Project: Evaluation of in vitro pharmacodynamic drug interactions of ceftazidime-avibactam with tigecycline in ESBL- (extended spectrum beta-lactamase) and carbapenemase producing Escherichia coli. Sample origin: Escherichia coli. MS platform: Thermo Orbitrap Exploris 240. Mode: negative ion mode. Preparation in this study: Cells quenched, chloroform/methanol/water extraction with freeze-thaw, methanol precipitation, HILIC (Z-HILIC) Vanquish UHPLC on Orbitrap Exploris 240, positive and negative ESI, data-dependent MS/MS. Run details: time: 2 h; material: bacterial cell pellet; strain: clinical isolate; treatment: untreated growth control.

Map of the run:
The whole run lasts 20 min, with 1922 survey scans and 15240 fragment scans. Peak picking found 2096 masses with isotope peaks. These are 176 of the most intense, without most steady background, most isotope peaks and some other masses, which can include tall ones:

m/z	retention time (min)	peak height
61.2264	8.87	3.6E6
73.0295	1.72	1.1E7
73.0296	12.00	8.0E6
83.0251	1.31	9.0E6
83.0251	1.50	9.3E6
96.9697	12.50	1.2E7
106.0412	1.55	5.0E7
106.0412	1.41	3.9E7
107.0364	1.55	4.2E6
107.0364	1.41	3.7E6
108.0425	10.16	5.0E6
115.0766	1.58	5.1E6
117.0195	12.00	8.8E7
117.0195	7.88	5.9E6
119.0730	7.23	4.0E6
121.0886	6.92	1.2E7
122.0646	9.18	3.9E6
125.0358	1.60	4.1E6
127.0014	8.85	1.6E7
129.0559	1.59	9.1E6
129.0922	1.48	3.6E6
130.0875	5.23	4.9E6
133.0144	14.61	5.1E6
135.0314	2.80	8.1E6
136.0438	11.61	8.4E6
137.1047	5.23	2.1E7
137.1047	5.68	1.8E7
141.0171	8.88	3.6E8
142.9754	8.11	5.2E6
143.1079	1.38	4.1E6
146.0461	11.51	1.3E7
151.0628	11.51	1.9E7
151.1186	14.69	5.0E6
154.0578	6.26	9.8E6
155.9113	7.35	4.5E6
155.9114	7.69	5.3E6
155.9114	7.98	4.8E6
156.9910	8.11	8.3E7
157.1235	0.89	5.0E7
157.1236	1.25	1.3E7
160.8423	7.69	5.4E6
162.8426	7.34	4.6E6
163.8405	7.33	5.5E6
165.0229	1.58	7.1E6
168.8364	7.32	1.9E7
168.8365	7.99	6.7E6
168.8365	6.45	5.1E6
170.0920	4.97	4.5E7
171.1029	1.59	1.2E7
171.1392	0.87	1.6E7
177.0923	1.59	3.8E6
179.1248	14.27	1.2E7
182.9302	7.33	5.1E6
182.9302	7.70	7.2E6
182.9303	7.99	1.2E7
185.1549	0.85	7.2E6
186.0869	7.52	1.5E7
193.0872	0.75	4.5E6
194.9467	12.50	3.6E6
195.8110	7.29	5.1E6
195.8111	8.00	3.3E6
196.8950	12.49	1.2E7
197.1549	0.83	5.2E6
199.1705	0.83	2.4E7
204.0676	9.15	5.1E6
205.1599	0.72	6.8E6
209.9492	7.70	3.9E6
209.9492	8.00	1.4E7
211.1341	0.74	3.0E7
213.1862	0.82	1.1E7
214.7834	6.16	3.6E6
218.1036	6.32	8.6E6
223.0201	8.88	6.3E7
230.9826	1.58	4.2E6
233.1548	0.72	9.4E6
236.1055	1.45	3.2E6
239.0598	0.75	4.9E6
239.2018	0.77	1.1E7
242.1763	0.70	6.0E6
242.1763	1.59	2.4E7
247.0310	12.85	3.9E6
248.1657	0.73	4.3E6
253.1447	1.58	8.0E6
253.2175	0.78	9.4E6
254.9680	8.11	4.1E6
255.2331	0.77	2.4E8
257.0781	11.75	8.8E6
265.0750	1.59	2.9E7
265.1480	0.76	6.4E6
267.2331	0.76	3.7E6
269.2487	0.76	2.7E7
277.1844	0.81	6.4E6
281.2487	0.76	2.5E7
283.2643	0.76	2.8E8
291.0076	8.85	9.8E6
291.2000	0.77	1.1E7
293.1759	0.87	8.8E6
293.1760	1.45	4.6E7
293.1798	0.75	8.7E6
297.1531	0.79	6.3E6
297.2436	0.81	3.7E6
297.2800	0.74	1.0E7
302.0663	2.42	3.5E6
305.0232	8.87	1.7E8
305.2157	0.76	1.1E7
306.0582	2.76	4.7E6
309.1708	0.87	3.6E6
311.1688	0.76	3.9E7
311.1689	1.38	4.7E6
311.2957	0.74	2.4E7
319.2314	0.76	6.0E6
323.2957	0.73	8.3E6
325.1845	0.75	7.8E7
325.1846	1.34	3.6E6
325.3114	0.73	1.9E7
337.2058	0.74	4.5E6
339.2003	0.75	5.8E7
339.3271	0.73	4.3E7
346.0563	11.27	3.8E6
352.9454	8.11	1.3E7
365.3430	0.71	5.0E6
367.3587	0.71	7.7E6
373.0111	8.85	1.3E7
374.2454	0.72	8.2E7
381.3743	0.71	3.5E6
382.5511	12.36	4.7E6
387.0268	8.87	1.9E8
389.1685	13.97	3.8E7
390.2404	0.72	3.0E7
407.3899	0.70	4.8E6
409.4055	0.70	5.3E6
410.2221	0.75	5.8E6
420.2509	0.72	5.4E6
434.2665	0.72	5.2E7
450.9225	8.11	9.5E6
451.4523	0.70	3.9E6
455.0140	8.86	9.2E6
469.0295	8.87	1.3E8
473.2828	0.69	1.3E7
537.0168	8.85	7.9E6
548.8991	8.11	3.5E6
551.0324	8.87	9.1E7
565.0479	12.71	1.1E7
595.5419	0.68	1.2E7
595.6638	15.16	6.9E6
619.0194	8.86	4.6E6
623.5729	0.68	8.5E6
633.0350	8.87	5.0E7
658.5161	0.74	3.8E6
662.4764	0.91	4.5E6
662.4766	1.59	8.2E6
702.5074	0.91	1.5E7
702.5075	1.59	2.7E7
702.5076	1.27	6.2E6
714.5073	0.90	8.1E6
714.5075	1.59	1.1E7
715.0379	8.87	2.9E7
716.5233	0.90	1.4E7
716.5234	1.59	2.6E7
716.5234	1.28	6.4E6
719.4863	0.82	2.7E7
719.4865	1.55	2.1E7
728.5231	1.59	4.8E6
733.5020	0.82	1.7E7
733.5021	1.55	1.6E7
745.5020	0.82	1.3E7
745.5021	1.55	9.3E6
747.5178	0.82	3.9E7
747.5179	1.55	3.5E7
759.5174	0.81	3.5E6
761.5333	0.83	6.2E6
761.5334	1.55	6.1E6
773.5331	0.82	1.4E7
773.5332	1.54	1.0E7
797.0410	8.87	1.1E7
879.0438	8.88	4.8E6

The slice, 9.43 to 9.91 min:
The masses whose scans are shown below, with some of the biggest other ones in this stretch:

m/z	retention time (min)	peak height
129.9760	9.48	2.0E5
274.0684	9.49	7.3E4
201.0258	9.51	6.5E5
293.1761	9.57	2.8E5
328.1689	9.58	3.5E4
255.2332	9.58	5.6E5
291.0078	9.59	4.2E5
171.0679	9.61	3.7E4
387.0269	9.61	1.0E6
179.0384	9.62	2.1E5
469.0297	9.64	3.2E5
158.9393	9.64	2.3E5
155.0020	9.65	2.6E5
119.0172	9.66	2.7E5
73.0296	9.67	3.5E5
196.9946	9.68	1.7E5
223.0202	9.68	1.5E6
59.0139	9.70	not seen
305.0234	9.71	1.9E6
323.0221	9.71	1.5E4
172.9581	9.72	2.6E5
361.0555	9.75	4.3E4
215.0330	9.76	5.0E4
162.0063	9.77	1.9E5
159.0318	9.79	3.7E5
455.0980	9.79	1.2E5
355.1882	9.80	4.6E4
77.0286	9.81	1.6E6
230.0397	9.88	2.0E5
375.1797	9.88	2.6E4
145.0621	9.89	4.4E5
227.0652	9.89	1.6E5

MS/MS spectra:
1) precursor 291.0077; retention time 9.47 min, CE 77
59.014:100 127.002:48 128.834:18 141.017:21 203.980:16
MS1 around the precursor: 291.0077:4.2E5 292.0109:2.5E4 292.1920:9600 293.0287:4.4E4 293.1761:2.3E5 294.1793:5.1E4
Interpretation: Composition C7H14Cl2N2O4P-; not identified further. This scan alone may not settle the call. Much of the strong signal is not assigned to this ion.

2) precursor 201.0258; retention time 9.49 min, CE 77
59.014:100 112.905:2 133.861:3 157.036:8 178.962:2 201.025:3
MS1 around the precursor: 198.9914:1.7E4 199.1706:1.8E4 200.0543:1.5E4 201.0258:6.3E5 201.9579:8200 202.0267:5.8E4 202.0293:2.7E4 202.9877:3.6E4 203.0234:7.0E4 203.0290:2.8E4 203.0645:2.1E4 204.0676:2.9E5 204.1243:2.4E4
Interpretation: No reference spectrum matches. Tentative formulas, best first: C5H13O4S2- 0.12.

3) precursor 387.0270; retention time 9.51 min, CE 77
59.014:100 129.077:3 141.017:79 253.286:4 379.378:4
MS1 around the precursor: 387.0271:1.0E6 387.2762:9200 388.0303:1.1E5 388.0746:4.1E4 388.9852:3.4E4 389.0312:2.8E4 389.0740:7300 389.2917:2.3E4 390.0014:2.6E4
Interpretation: Likely salt cluster ion: C10H15O10Na4-. This scan alone may not settle the call.

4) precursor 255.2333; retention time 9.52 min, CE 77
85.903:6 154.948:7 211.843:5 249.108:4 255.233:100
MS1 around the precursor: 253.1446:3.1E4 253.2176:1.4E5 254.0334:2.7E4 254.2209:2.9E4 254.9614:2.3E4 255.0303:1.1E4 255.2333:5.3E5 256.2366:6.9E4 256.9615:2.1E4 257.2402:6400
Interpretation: Composition C16H31O2-; not identified further.

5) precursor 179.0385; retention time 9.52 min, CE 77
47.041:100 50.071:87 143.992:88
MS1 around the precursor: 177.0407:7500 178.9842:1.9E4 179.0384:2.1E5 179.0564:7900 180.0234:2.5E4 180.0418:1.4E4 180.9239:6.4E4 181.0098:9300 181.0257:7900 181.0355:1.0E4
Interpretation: Ion formula probably C6H11O4S-. Another ion of the same compound would help confirm this. Much of the strong signal is not assigned to this ion.

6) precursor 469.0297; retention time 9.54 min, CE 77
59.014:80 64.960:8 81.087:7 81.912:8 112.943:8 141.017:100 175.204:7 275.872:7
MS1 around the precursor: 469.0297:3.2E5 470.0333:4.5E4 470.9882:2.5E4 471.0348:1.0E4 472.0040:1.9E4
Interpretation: Likely salt cluster ion: C12H18O12Na5-. This scan alone may not settle the call.

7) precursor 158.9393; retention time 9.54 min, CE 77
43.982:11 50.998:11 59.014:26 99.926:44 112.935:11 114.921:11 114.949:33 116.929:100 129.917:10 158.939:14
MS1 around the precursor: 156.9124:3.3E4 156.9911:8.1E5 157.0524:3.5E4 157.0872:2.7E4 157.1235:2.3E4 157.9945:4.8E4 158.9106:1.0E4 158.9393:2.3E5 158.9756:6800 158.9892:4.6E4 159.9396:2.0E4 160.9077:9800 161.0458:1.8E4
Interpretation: Likely inorganic or metal-containing ion.

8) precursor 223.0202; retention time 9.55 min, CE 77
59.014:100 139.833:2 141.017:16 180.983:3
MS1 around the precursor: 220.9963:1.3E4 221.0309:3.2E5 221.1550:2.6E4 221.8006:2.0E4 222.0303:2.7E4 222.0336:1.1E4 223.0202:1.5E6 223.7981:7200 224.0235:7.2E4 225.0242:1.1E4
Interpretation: Likely salt cluster ion: C6H9O6Na2-.

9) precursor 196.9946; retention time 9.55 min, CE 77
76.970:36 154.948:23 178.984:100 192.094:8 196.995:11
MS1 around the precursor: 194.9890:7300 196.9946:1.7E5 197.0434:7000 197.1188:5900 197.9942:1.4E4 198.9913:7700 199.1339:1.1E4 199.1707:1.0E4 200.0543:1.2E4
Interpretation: Likely inorganic or metal-containing ion. This scan alone may not settle the call.

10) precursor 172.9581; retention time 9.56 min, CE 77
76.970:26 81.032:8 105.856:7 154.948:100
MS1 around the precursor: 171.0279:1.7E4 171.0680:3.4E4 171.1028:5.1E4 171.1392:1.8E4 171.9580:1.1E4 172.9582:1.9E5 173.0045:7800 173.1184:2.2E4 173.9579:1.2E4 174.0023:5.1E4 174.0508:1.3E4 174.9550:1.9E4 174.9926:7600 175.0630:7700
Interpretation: Likely inorganic or metal-containing ion.

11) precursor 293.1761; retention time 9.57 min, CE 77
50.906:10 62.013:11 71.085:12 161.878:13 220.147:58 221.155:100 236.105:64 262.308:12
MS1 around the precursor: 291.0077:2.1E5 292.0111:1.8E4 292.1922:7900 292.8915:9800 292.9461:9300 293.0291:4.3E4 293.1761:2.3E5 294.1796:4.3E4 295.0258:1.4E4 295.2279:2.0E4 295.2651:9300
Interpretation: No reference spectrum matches. Tentative formulas, best first: C17H25O4- 0.81.

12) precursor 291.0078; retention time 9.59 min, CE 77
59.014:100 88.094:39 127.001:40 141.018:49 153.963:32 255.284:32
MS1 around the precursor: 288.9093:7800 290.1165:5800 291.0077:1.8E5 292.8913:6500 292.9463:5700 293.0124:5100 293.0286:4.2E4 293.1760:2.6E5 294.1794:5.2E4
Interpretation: Composition C7H14Cl2N2O4P-; not identified further. This scan alone may not settle the call. Much of the strong signal is not assigned to this ion.

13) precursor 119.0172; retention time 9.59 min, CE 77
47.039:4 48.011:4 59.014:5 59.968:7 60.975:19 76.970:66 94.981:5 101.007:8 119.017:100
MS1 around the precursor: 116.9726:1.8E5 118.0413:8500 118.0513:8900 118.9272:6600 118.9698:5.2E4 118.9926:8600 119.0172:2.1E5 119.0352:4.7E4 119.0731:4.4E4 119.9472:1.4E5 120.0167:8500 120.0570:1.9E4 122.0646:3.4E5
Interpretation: Ion formula probably C4H7O2S-. Class: Sulfonyls.
Annotated peaks: m/z 59.014 C2H3O2- (loss of C2H4S); m/z 60.975 CHOS- (loss of C3H6O); m/z 76.970 CHO2S- (loss of C3H6); m/z 101.007 C4H5OS- (loss of H2O); m/z 119.017 C4H7O2S- precursor

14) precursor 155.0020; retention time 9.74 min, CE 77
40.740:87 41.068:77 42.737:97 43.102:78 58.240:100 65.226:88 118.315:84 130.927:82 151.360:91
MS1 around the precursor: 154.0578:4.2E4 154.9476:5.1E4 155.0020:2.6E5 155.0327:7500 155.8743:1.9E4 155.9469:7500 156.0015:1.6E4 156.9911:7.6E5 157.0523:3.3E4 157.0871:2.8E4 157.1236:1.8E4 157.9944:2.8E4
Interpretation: Ion formula probably C3H7O5S-. This scan alone may not settle the call. Much of the strong signal is not assigned to this ion.

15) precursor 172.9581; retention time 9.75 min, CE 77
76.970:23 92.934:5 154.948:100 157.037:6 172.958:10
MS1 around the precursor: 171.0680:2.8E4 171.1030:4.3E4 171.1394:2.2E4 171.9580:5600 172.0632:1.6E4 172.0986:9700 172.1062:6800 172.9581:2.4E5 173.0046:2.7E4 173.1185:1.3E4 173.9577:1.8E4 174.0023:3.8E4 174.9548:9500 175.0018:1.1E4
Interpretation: Likely inorganic or metal-containing ion.

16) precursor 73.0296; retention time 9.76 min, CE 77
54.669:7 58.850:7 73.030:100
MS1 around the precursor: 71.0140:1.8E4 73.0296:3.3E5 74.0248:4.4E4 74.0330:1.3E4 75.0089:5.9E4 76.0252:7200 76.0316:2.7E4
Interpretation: Ion formula probably C3H5O2-. This scan alone may not settle the call.

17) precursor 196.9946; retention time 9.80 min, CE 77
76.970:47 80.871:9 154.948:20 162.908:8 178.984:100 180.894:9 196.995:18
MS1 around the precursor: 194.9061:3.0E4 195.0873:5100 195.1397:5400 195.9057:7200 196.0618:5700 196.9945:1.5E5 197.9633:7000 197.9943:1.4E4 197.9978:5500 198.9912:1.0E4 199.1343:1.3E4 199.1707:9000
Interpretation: Likely inorganic or metal-containing ion.

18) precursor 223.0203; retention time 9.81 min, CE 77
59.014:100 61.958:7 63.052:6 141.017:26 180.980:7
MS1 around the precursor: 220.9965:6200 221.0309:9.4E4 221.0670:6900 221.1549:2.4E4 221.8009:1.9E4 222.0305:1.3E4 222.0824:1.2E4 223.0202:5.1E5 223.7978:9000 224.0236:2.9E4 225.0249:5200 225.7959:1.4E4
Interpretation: Likely salt cluster ion: C6H9O6Na2-.

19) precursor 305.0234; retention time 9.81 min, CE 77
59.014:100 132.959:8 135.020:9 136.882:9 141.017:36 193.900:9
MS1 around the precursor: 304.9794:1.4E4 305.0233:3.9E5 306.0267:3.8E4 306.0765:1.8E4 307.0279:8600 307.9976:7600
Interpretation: Likely salt cluster ion: C8H12O8Na3-. This scan alone may not settle the call.

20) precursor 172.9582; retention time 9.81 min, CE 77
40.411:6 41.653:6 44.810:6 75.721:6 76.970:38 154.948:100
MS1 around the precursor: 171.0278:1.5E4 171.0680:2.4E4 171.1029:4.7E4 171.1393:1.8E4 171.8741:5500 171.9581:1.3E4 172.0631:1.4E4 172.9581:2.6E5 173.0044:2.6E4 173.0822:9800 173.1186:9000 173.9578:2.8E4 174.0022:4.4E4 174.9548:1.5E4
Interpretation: Composition C2H5O5S2-; not identified further. This scan alone may not settle the call.
Annotated peaks: m/z 76.970 CHO2S- (loss of CH4O3S); m/z 154.948 C2H3O4S2- (loss of H2O)

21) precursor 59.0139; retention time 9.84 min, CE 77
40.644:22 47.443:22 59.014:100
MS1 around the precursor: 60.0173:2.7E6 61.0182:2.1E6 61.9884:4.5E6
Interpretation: Composition C2H3O2-; not identified further. This scan alone may not settle the call.

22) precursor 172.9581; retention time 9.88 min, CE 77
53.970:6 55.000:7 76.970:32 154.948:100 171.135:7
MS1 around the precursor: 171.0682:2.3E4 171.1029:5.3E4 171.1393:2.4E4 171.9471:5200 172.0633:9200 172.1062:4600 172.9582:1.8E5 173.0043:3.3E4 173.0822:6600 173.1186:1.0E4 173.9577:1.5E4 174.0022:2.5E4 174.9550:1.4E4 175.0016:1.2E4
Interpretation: Composition C2H5O5S2-; not identified further. This scan alone may not settle the call.
Annotated peaks: m/z 76.970 CHO2S- (loss of CH4O3S); m/z 154.948 C2H3O4S2- (loss of H2O)

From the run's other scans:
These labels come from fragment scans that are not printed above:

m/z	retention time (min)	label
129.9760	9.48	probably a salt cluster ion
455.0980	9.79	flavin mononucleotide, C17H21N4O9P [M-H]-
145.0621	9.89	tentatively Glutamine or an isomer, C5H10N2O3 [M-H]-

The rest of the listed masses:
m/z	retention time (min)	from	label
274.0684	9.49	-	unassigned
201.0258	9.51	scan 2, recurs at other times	unassigned (perhaps background, or a peak's tail)
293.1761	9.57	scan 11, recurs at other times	unassigned (perhaps background, or a peak's tail)
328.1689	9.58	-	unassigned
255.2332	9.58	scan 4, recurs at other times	probably C16H31O2- (perhaps background, or a peak's tail)
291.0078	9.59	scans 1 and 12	probably C7H14Cl2N2O4P- (the spectrum may be mixed)
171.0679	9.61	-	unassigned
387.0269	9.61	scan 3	probably a salt cluster ion
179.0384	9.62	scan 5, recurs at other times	tentatively C6H11O4S- (the spectrum may be mixed) (perhaps background, or a peak's tail)
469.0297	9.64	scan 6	probably a salt cluster ion
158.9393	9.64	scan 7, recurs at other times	probably an inorganic or metal-containing ion (perhaps background, or a peak's tail)
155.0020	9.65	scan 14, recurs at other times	tentatively C3H7O5S- (the spectrum may be mixed) (perhaps background, or a peak's tail)
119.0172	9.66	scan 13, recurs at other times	tentatively C4H7O2S- (perhaps background, or a peak's tail)
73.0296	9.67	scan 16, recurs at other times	tentatively C3H5O2- (perhaps background, or a peak's tail)
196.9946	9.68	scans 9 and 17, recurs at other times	probably an inorganic or metal-containing ion (perhaps background, or a peak's tail)
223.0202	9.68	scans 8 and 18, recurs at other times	probably a salt cluster ion (perhaps background, or a peak's tail)
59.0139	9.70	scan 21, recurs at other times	probably C2H3O2- (not in the survey scan, so doubtful) (perhaps background, or a peak's tail)
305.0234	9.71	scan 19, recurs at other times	probably a salt cluster ion (perhaps background, or a peak's tail)
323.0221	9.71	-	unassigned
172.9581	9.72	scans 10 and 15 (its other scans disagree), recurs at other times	probably an inorganic or metal-containing ion (perhaps background, or a peak's tail)
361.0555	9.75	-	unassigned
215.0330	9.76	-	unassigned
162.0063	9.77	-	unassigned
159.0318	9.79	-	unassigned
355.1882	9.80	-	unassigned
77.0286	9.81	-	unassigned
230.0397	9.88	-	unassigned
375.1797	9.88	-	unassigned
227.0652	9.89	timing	probably [M-H+CH3COONa]- of the molecule that gives 145.0621 (tentatively Glutamine or an isomer)

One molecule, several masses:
- At 9.89 min, 2 masses probably come from one molecule, tentatively Glutamine or an isomer (C5H10N2O3): 145.0621 [M-H]- and 227.0652 [M-H+CH3COONa]-.